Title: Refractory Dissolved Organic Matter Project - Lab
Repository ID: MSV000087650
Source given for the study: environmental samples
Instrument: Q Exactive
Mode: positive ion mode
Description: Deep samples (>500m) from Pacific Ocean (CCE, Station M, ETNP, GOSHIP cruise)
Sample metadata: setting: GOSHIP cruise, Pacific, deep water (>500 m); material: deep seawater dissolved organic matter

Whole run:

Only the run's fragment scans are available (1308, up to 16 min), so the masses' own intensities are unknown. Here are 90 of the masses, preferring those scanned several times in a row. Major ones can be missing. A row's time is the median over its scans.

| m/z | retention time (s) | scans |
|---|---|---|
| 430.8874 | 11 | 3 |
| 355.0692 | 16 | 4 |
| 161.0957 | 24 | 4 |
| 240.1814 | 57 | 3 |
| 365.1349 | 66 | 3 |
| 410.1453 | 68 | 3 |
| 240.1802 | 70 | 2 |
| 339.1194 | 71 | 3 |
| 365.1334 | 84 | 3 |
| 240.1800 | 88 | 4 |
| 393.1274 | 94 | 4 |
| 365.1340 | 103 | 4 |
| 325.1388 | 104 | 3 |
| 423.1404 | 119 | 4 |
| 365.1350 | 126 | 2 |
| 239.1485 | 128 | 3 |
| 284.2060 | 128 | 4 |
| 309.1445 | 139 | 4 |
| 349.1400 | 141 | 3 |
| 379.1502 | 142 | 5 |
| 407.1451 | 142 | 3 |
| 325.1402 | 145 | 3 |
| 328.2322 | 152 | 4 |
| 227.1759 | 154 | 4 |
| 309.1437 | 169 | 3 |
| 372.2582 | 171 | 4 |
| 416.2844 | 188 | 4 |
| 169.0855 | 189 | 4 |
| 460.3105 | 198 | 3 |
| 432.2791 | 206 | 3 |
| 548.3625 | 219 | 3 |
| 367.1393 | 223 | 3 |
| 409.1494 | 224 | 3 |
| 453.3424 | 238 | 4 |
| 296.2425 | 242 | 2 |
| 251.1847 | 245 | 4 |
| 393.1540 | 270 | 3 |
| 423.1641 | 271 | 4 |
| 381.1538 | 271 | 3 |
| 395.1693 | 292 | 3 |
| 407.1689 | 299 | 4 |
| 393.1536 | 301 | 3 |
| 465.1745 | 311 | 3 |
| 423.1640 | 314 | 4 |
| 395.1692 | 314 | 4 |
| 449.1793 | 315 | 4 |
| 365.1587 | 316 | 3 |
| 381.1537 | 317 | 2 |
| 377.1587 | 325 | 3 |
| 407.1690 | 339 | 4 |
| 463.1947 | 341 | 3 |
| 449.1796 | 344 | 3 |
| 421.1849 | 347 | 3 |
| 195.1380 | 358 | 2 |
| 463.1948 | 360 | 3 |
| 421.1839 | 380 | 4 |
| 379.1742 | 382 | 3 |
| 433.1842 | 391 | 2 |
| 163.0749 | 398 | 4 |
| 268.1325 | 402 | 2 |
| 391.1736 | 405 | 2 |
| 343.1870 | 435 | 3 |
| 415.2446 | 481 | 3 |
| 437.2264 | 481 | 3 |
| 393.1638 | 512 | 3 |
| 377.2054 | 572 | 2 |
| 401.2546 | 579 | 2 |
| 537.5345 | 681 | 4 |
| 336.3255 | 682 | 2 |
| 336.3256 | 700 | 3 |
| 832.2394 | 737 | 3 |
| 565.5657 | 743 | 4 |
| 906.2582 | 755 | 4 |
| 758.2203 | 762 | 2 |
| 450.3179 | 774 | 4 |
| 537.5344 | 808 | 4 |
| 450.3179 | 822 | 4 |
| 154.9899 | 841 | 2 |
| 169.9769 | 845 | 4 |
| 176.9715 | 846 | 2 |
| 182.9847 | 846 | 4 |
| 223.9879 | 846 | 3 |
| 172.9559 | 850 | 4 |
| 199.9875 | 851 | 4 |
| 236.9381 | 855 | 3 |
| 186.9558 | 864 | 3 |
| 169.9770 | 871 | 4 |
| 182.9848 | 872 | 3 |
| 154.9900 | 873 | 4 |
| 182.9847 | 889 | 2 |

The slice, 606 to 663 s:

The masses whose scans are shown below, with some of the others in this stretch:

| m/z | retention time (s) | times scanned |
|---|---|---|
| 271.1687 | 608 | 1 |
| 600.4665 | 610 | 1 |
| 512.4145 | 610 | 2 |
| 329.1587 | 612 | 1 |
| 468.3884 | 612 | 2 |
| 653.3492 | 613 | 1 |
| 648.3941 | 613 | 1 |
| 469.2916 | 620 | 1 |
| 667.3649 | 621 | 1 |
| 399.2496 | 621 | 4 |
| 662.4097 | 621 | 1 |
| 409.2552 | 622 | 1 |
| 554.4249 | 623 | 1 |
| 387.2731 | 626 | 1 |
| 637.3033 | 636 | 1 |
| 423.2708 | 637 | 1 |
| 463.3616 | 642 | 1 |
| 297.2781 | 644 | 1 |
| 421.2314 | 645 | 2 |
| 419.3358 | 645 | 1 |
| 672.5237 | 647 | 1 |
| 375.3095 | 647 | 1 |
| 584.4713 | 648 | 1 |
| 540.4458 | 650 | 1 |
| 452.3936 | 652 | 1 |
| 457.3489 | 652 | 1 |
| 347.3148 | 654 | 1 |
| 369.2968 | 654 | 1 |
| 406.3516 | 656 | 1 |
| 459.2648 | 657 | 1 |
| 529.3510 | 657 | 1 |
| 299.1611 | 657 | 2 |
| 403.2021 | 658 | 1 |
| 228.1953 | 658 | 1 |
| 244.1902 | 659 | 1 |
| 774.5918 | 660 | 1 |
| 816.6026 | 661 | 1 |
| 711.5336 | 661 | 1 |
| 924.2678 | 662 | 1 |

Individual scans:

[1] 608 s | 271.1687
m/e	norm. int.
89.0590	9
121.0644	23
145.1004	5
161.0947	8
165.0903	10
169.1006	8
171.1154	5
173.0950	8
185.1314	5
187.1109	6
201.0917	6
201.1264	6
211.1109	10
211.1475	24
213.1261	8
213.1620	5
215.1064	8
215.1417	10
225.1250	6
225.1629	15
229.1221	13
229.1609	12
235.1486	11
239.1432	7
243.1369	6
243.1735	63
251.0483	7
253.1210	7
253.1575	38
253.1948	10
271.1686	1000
Composition C18H23O2+; not identified further. Confidence 0.98.
Assigned peaks: 271.1686 = precursor; 253.1575 = C18H21O+ (H2O lost); 243.1735 = C17H23O+ (CO lost); 243.1369 = C16H19O2+ (C2H4 lost); 229.1221 = C15H17O2+ (C3H6 lost); 225.1629 = C17H21+ (CH2O2 lost); 215.1417 = C15H19O+ (C3H4O lost); 215.1064 = C14H15O2+ (C4H8 lost); 213.1620 = C16H21+ (C2H2O2 lost); 213.1261 = C15H17O+ (C3H6O lost); 211.1475 = C16H19+ (C2H4O2 lost); 211.1109 = C15H15O+ (C3H8O lost); 201.1264 = C14H17O+ (C4H6O lost); 187.1109 = C13H15O+ (C5H8O lost); 185.1314 = C14H17+ (C4H6O2 lost); 173.0950 = C12H13O+ (C6H10O lost); 171.1154 = C13H15+; 169.1006 = C13H13+; 165.0903 = C10H13O2+; 161.0947 = C11H13O+; 145.1004 = C11H13+; 121.0644 = C8H9O+

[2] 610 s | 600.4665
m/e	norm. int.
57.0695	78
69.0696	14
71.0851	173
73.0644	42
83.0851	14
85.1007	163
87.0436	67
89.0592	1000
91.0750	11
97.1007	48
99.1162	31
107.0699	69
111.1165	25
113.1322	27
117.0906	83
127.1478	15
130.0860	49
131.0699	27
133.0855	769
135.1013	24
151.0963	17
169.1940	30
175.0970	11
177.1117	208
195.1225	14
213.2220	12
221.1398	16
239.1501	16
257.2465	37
C30H62O10, seen as [M+NH4]+. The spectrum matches Polidocanol, C(CCCC)CCCCCCCOCCOCCOCCOCCOCCOCCOCCOCCOCCO (MSI level 2). Chain isomers are possible.
Assigned peaks: 257.2465 = C16H33O2+; 195.1225 = C8H19O5+; 177.1117 = C8H17O4+; 169.1940 = C12H25+; 135.1013 = C6H15O3+; 133.0855 = C6H13O3+; 131.0699 = C6H11O3+; 127.1478 = C9H19+; 117.0906 = C6H13O2+; 113.1322 = C8H17+; 111.1165 = C8H15+; 107.0699 = C4H11O3+; 99.1162 = C7H15+; 97.1007 = C7H13+; 91.0750 = C4H11O2+; 89.0592 = C4H9O2+; 87.0436 = C4H7O2+; 85.1007 = C6H13+; 83.0851 = C6H11+; 73.0644 = C4H9O+; 71.0851 = C5H11+; 69.0696 = C5H9+; 57.0695 = C4H9+

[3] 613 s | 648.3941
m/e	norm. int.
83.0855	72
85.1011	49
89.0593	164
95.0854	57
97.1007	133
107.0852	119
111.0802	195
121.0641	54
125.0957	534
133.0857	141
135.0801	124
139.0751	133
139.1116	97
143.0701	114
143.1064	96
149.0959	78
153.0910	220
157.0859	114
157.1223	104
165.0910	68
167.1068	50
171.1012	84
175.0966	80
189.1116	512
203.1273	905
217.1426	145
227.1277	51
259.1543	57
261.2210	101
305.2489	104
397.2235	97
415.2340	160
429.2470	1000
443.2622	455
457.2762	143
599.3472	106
Likely formula C32H54O12 ([M+NH4]+, ion C32H58NO12+). Confidence 0.97.
Assigned peaks: 457.2762 = C24H41O8+; 443.2622 = C23H39O8+; 429.2470 = C22H37O8+; 261.2210 = C18H29O+; 227.1277 = C12H19O4+; 217.1426 = C11H21O4+; 203.1273 = C10H19O4+; 189.1116 = C9H17O4+; 175.0966 = C8H15O4+; 171.1012 = C9H15O3+; 167.1068 = C10H15O2+; 165.0910 = C10H13O2+; 157.1223 = C9H17O2+; 157.0859 = C8H13O3+; 153.0910 = C9H13O2+; 149.0959 = C10H13O+; 143.1064 = C8H15O2+; 143.0701 = C7H11O3+; 139.1116 = C9H15O+; 139.0751 = C8H11O2+; 135.0801 = C9H11O+; 133.0857 = C6H13O3+; 125.0957 = C8H13O+; 121.0641 = C8H9O+; 111.0802 = C7H11O+; 107.0852 = C8H11+; 97.1007 = C7H13+; 95.0854 = C7H11+; 89.0593 = C4H9O2+; 85.1011 = C6H13+; 83.0855 = C6H11+

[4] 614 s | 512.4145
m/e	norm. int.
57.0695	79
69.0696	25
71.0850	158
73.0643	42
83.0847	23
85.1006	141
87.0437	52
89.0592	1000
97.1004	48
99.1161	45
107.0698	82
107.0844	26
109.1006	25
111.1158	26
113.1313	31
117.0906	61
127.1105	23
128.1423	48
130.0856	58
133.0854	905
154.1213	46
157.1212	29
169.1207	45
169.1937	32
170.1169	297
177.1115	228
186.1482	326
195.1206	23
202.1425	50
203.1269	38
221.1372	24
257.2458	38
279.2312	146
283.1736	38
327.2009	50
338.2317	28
Best ion formula, uncertain: C26H58NO8+. Confidence 0.74.
Assigned peaks: 327.2009 = C14H31O8+; 279.2312 = C18H31O2+; 202.1425 = C10H20NO3+; 186.1482 = C10H20NO2+; 177.1115 = C8H17O4+; 170.1169 = C9H16NO2+; 169.1207 = C10H17O2+; 154.1213 = C9H16NO+; 133.0854 = C6H13O3+; 117.0906 = C6H13O2+; 107.0698 = C4H11O3+; 99.1161 = C7H15+; 97.1004 = C7H13+; 89.0592 = C4H9O2+; 87.0437 = C4H7O2+; 85.1006 = C6H13+; 73.0643 = C4H9O+; 71.0850 = C5H11+; 57.0695 = C4H9+

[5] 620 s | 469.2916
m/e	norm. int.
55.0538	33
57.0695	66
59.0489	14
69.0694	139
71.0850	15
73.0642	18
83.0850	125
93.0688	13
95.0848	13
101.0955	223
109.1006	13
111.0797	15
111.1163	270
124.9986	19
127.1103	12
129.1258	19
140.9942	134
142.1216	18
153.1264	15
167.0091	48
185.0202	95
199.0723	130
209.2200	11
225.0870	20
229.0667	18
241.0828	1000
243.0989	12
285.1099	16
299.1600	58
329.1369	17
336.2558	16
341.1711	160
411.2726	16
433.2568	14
Formula candidates: C22H46O8P+ 0.77; C27H42NaO5+ 0.11. The first would be C22H45O8P as [M+H]+. If C22H46O8P+: assigned product ions: 341.1711 C14H30O7P+, 299.1600 C12H28O6P+, 241.0828 C8H18O6P+, 199.0723 C6H16O5P+, 185.0202 C4H10O6P+, 167.0091 C4H8O5P+, 140.9942 C2H6O5P+, 111.1163 C8H15+, 101.0955 C6H13O+, 83.0850 C6H11+, 69.0694 C5H9+, 57.0695 C4H9+.

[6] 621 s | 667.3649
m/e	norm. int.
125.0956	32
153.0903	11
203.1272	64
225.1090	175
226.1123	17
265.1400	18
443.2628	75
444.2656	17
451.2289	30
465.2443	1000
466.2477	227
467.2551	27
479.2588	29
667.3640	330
Likely formula C33H56O12 ([M+Na]+, ion C33H56NaO12+). Confidence 0.99. Class: Glycerolipids.
Chance of each structure for C33H56O12 [M+Na]+: 0.20 COC(=O)CCCCCCCC(=O)OCC(COC(=O)CCCCCCCC(=O)OC)OC(=O)CCCCCCCC(=O)OC (in silico); 0.80 other
Assigned peaks: 667.3640 = precursor; 465.2443 = C23H38NaO8+; 443.2628 = C23H39O8+; 225.1090 = C10H18NaO4+; 203.1272 = C10H19O4+

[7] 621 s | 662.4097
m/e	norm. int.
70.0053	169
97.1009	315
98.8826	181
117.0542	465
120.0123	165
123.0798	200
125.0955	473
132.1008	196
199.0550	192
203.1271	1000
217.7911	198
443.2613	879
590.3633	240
Appears at about the same time as scan 6, and the two masses fit one molecule, C33H56O12, as [M+Na]+ there and [M+NH4]+ here. So this ion is probably C33H60NO12+.
Chance of each structure for C33H56O12 [M+NH4]+: 0.22 COC(=O)CCCCCCCC(=O)OCC(COC(=O)CCCCCCCC(=O)OC)OC(=O)CCCCCCCC(=O)OC (in silico); 0.78 other
Assigned peaks: 590.3633 = C30H54O11+•; 443.2613 = C23H39O8+; 203.1271 = C10H19O4+; 125.0955 = C8H13O+; 123.0798 = C8H11O+; 117.0542 = C5H9O3+; 97.1009 = C7H13+

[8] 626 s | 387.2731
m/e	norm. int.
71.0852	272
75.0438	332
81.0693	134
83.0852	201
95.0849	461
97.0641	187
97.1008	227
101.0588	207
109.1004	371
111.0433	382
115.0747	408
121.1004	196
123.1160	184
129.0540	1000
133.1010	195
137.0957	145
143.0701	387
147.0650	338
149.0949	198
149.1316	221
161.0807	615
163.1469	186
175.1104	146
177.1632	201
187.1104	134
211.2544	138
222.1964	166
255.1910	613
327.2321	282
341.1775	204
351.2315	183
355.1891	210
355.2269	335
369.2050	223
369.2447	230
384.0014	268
Best ion formula, uncertain: C21H39O6+. Confidence 0.81.
Chance of each structure for C21H38O6 [M+H]+: 0.14 6-deoxyerythronolide B, CCC1OC(=O)C(C)C(O)C(C)C(O)C(C)CC(C)C(=O)C(C)C(O)C1C; 0.03 CryptoMeridiol 11-rhaMnoside, CC1OC(OC(C)(C)C2CCC3(C)CCCC(C)(O)C3C2)C(O)C(O)C1O; 0.83 other
Assigned peaks: 187.1104 = C13H15O+; 177.1632 = C13H21+; 175.1104 = C12H15O+; 163.1469 = C12H19+; 161.0807 = C7H13O4+; 149.1316 = C11H17+; 149.0949 = C10H13O+; 147.0650 = C6H11O4+; 143.0701 = C7H11O3+; 137.0957 = C9H13O+; 133.1010 = C10H13+; 129.0540 = C6H9O3+; 123.1160 = C9H15+; 121.1004 = C9H13+; 115.0747 = C6H11O2+; 111.0433 = C6H7O2+; 109.1004 = C8H13+; 101.0588 = C5H9O2+; 97.1008 = C7H13+; 97.0641 = C6H9O+; 95.0849 = C7H11+; 83.0852 = C6H11+; 81.0693 = C6H9+; 75.0438 = C3H7O2+; 71.0852 = C5H11+

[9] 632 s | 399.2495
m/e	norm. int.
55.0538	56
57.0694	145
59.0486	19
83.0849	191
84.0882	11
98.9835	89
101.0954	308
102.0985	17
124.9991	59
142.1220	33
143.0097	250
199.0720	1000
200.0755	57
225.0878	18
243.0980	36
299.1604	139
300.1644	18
Tri(butoxyethyl)phosphate, C18H39O7P, [M+H]+, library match (level 2). SMILES CCCCOCCOP(=O)(OCCOCCCC)OCCOCCCC.
Assigned peaks: 299.1604 = C12H28O6P+; 243.0980 = C8H20O6P+; 225.0878 = C8H18O5P+; 199.0720 = C6H16O5P+; 143.0097 = C2H8O5P+; 124.9991 = C2H6O4P+; 101.0954 = C6H13O+; 98.9835 = H4O4P+; 83.0849 = C6H11+; 59.0486 = C3H7O+; 57.0694 = C4H9+

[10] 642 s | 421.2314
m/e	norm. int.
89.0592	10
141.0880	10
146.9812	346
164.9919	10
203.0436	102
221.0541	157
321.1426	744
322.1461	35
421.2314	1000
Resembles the [M+Na]+ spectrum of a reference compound (CCCCOCCOP(=O)(OCCOCCCC)OCCOCCC(C)O, m/z 437.2275); the precursor differs by -O. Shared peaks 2, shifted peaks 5. Likely C18H39O7P, observed as [M+Na]+. Most simply one oxygen fewer (a deoxy form), position undetermined. The scaffold is a hypothesis.
Assigned peaks: 421.2314 = precursor; 321.1426 = C12H27NaO6P+; 221.0541 = C6H15NaO5P+; 203.0436 = C6H13NaO4P+; 164.9919 = C2H7NaO5P+; 146.9812 = C2H5NaO4P+; 141.0880 = C6H14NaO2+

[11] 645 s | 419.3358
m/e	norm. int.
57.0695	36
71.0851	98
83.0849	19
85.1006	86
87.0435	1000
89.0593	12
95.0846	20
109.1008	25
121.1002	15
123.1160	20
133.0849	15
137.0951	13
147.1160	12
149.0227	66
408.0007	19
Likely formula C23H46O6 ([M+H]+, ion C23H47O6+). Confidence 0.87.
Chance of each structure for C23H46O6 [M+H]+: 0.26 2-[2-[2-(2-tridecoxyethoxy)ethoxy]ethoxy]ethyl acetate, CCCCCCCCCCCCCOCCOCCOCCOCCOC(C)=O; 0.03 CCCCOCCOCCOCCOCCCC(=O)OCCC(C)CC(C)(C)C; 0.71 other
Assigned peaks: 87.0435 = C4H7O2+; 85.1006 = C6H13+; 71.0851 = C5H11+

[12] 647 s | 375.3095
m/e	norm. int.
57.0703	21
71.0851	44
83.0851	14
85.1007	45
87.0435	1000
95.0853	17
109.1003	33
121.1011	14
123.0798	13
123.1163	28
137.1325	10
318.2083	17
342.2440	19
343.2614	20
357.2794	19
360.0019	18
Likely formula C21H42O5 ([M+H]+, ion C21H43O5+). Confidence 0.97.
Chance of each structure for C21H42O5 [M+H]+: 0.28 2-[2-(2-tridecoxyethoxy)ethoxy]ethyl acetate, CCCCCCCCCCCCCOCCOCCOCCOC(C)=O; 0.03 nonyl 4-[2-(2-butoxyethoxy)ethoxy]butanoate, CCCCCCCCCOC(=O)CCCOCCOCCOCCCC; 0.69 other
Assigned peaks: 87.0435 = C4H7O2+; 85.1007 = C6H13+; 71.0851 = C5H11+

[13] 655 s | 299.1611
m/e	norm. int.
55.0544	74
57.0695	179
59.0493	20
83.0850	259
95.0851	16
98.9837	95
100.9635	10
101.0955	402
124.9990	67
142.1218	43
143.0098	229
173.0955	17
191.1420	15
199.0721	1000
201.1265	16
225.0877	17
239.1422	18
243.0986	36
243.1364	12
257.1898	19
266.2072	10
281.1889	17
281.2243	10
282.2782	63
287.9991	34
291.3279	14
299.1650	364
Bis(2-butoxyethyl) hydrogen phosphate, C12H27O6P, [M+H]+, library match (level 2). SMILES CCCCOCCOP(=O)(O)OCCOCCCC.
Assigned peaks: 243.0986 = C8H20O6P+ (*OCCOP(=O)(O)OCCOCCCC); 199.0721 = C6H16O5P+ (*OP(=O)(O)OCCOCCCC); 143.0098 = C2H8O5P+; 101.0955 = C6H13O+ (*CCOCCCC); 98.9837 = H4O4P+; 83.0850 = C6H11+; 59.0493 = C3H7O+; 57.0695 = C4H9+ (*CCCC); 55.0544 = C4H7+

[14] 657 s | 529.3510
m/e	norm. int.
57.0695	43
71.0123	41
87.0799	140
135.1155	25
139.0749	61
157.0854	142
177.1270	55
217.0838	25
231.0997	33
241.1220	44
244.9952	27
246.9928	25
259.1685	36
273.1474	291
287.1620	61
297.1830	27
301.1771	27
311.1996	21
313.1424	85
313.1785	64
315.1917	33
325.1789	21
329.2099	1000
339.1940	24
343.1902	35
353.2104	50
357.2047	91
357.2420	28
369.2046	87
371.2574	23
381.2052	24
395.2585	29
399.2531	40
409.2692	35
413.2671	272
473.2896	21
Composition C32H49O6+; not identified further. Confidence 0.99.
Assigned peaks: 413.2671 = C26H37O4+; 369.2046 = C23H29O4+; 357.2047 = C22H29O4+; 353.2104 = C23H29O3+; 329.2099 = C21H29O3+; 313.1785 = C20H25O3+; 313.1424 = C19H21O4+; 287.1620 = C18H23O3+; 273.1474 = C17H21O3+; 241.1220 = C16H17O2+; 177.1270 = C12H17O+; 157.0854 = C8H13O3+; 139.0749 = C8H11O2+; 87.0799 = C5H11O+; 71.0123 = C3H3O2+; 57.0695 = C4H9+

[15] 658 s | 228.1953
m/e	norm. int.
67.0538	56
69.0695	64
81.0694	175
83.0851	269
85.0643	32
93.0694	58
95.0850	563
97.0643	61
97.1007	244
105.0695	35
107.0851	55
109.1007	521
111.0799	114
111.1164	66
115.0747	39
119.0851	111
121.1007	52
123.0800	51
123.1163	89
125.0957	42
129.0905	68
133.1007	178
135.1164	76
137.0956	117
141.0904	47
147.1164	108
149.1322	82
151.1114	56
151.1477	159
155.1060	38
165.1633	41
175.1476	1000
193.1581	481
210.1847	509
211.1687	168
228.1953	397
Composition C13H26NO2+; not identified further. Confidence 1.00.
Assigned peaks: 228.1953 = precursor; 211.1687 = C13H23O2+ (NH3 lost); 210.1847 = C13H24NO+ (H2O lost); 193.1581 = C13H21O+ (H2O + NH3 lost); 175.1476 = C13H19+ (2 H2O + NH3 lost); 165.1633 = C12H21+ (CH5NO2 lost); 151.1477 = C11H19+ (C2H7NO2 lost); 151.1114 = C10H15O+; 149.1322 = C11H17+; 147.1164 = C11H15+; 141.0904 = C8H13O2+ (C5H13N lost); 135.1164 = C10H15+; 133.1007 = C10H13+; 129.0905 = C7H13O2+ (C6H13N lost); 125.0957 = C8H13O+; 123.1163 = C9H15+; 123.0800 = C8H11O+; 121.1007 = C9H13+; 119.0851 = C9H11+; 111.1164 = C8H15+; 111.0799 = C7H11O+; 109.1007 = C8H13+; 107.0851 = C8H11+; 97.1007 = C7H13+; 97.0643 = C6H9O+; 95.0850 = C7H11+; 93.0694 = C7H9+; 83.0851 = C6H11+; 81.0694 = C6H9+; 69.0695 = C5H9+; 67.0538 = C5H7+

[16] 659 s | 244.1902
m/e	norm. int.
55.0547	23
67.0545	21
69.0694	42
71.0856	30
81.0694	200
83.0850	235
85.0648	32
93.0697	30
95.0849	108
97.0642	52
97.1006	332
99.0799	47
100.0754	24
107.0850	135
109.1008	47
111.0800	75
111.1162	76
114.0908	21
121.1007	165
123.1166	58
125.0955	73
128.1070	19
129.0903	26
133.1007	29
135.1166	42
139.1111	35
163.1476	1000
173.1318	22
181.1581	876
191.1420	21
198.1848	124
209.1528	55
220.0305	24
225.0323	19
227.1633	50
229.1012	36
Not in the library, but it fragments like Brassylic acid (O=C(O)CCCCCCCCCCCC(=O)O) offset by -0.9840 = +HN -O. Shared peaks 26, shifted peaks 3. Ion C13H26NO3+, neutral C13H25NO3. The formula is firmer than the structure.
Assigned peaks: 227.1633 = C13H23O3+ (NH3 lost); 209.1528 = C13H21O2+ (H2O + NH3 lost); 198.1848 = C12H24NO+ (CH2O2 lost); 191.1420 = C13H19O+ (2 H2O + NH3 lost); 181.1581 = C12H21O+ (CH5NO2 lost); 173.1318 = C13H17+; 163.1476 = C12H19+; 139.1111 = C9H15O+; 135.1166 = C10H15+; 129.0903 = C7H13O2+; 128.1070 = C7H14NO+; 125.0955 = C8H13O+; 123.1166 = C9H15+; 121.1007 = C9H13+; 114.0908 = C6H12NO+; 111.0800 = C7H11O+; 109.1008 = C8H13+; 107.0850 = C8H11+; 100.0754 = C5H10NO+; 97.1006 = C7H13+; 97.0642 = C6H9O+; 95.0849 = C7H11+; 93.0697 = C7H9+; 85.0648 = C5H9O+; 83.0850 = C6H11+; 81.0694 = C6H9+; 71.0856 = C5H11+; 69.0694 = C5H9+; 67.0545 = C5H7+; 55.0547 = C4H7+

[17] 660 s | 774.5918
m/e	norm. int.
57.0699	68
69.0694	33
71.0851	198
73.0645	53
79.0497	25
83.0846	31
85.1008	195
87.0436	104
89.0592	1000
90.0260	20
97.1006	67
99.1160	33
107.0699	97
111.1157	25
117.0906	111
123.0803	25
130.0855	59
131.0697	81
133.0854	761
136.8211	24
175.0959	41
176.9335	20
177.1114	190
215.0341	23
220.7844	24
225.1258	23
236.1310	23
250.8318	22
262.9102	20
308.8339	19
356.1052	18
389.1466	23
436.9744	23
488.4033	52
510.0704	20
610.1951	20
Likely formula C39H80O13 ([M+NH4]+, ion C39H84NO13+). Confidence 0.95.
Chance of each structure for C39H80O13 [M+NH4]+: 0.49 CCCCCCCCCCCCCCCOCCOCCOCCOCCOCCOCCOCCOCCOCCOCCOCCOCCO; 0.51 other
Assigned peaks: 177.1114 = C8H17O4+; 175.0959 = C8H15O4+; 133.0854 = C6H13O3+; 131.0697 = C6H11O3+; 117.0906 = C6H13O2+; 107.0699 = C4H11O3+; 97.1006 = C7H13+; 89.0592 = C4H9O2+; 87.0436 = C4H7O2+; 85.1008 = C6H13+; 73.0645 = C4H9O+; 71.0851 = C5H11+; 57.0699 = C4H9+

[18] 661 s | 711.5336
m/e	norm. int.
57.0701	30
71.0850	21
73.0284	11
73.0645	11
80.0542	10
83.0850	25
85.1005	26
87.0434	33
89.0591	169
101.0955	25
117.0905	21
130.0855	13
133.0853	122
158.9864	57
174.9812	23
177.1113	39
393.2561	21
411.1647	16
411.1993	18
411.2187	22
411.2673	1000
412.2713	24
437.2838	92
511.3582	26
Small ions: 133.0853 C6H13O3+, 89.0591 C4H9O2+. Possible markers: 89.0591 (polyethylene glycol unit).

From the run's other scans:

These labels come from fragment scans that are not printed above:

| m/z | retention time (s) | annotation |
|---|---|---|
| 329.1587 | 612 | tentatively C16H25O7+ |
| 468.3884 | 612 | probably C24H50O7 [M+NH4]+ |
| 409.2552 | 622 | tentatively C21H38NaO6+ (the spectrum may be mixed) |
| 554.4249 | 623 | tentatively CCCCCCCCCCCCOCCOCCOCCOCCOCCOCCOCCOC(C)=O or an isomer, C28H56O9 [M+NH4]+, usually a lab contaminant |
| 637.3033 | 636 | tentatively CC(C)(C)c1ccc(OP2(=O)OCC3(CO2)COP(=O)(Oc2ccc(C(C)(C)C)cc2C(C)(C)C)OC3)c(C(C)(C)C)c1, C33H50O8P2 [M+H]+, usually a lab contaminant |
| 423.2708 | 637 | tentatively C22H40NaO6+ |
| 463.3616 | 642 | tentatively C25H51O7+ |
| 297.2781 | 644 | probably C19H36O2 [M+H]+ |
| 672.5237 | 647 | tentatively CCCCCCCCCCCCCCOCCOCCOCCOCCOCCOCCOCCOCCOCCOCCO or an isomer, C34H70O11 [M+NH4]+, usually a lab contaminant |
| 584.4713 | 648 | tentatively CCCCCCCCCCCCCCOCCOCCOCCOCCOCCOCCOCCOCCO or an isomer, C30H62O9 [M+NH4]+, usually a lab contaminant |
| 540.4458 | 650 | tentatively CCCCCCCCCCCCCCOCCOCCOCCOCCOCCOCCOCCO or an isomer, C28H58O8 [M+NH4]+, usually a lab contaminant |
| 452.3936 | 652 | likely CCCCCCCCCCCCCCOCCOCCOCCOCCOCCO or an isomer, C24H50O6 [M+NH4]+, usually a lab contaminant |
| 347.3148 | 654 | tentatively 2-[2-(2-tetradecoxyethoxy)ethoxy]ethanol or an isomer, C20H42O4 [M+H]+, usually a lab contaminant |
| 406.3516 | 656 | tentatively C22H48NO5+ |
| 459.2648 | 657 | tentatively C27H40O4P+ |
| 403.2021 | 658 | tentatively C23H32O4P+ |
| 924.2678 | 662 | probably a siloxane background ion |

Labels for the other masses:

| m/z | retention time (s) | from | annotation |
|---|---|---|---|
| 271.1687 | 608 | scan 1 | C18H23O2+ |
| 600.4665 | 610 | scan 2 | putatively Polidocanol or an isomer, C30H62O10 [M+NH4]+, usually a lab contaminant |
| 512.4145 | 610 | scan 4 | tentatively C26H58NO8+ |
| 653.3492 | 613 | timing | probably [M+Na]+ of the molecule that gives 648.3941 (C32H54O12) |
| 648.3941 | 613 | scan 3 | probably C32H54O12 [M+NH4]+ |
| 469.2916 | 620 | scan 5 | unknown |
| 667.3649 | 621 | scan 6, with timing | probably [M+Na]+ of the molecule that gives 662.4097 (C33H56O12) |
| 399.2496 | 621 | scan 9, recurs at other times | putatively Tri(butoxyethyl)phosphate, C18H39O7P [M+H]+, usually a lab contaminant (perhaps background, or a peak's tail) |
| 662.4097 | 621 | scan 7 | probably C33H56O12 [M+NH4]+ |
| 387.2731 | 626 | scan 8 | tentatively C21H39O6+ |
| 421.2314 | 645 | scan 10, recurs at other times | probably C18H39O7P [M+Na]+ (perhaps background, or a peak's tail) |
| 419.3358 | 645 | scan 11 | probably C23H46O6 [M+H]+ |
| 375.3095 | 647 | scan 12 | probably C21H42O5 [M+H]+ |
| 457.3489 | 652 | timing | probably [M+Na]+ of the molecule that gives 452.3936 (likely CCCCCCCCCCCCCCOCCOCCOCCOCCOCCO or an isomer), usually a lab contaminant |
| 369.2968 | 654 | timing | probably [M+Na]+ of the molecule that gives 347.3148 (tentatively 2-[2-(2-tetradecoxyethoxy)ethoxy]ethanol or an isomer), usually a lab contaminant |
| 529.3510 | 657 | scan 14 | C32H49O6+ |
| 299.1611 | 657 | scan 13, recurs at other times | putatively Bis(2-butoxyethyl) hydrogen phosphate, C12H27O6P [M+H]+, usually a lab contaminant (perhaps background, or a peak's tail) |
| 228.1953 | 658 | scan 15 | C13H26NO2+ |
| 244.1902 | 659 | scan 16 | C13H26NO3+ |
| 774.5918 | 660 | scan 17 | probably C39H80O13 [M+NH4]+ |
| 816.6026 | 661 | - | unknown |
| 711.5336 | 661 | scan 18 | unknown |

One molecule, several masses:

- At 613 s, 2 masses probably come from one molecule, C32H54O12: 648.3941 [M+NH4]+ and 653.3492 [M+Na]+.
- At 621 s, 2 masses probably come from one molecule, C33H56O12: 662.4097 [M+NH4]+ and 667.3649 [M+Na]+.
- At 652 s, 2 masses probably come from one molecule, likely CCCCCCCCCCCCCCOCCOCCOCCOCCOCCO or an isomer (C24H50O6), usually a lab contaminant: 452.3936 [M+NH4]+ and 457.3489 [M+Na]+.
- At 654 s, 2 masses probably come from one molecule, tentatively 2-[2-(2-tetradecoxyethoxy)ethoxy]ethanol or an isomer (C20H42O4), usually a lab contaminant: 347.3148 [M+H]+ and 369.2968 [M+Na]+.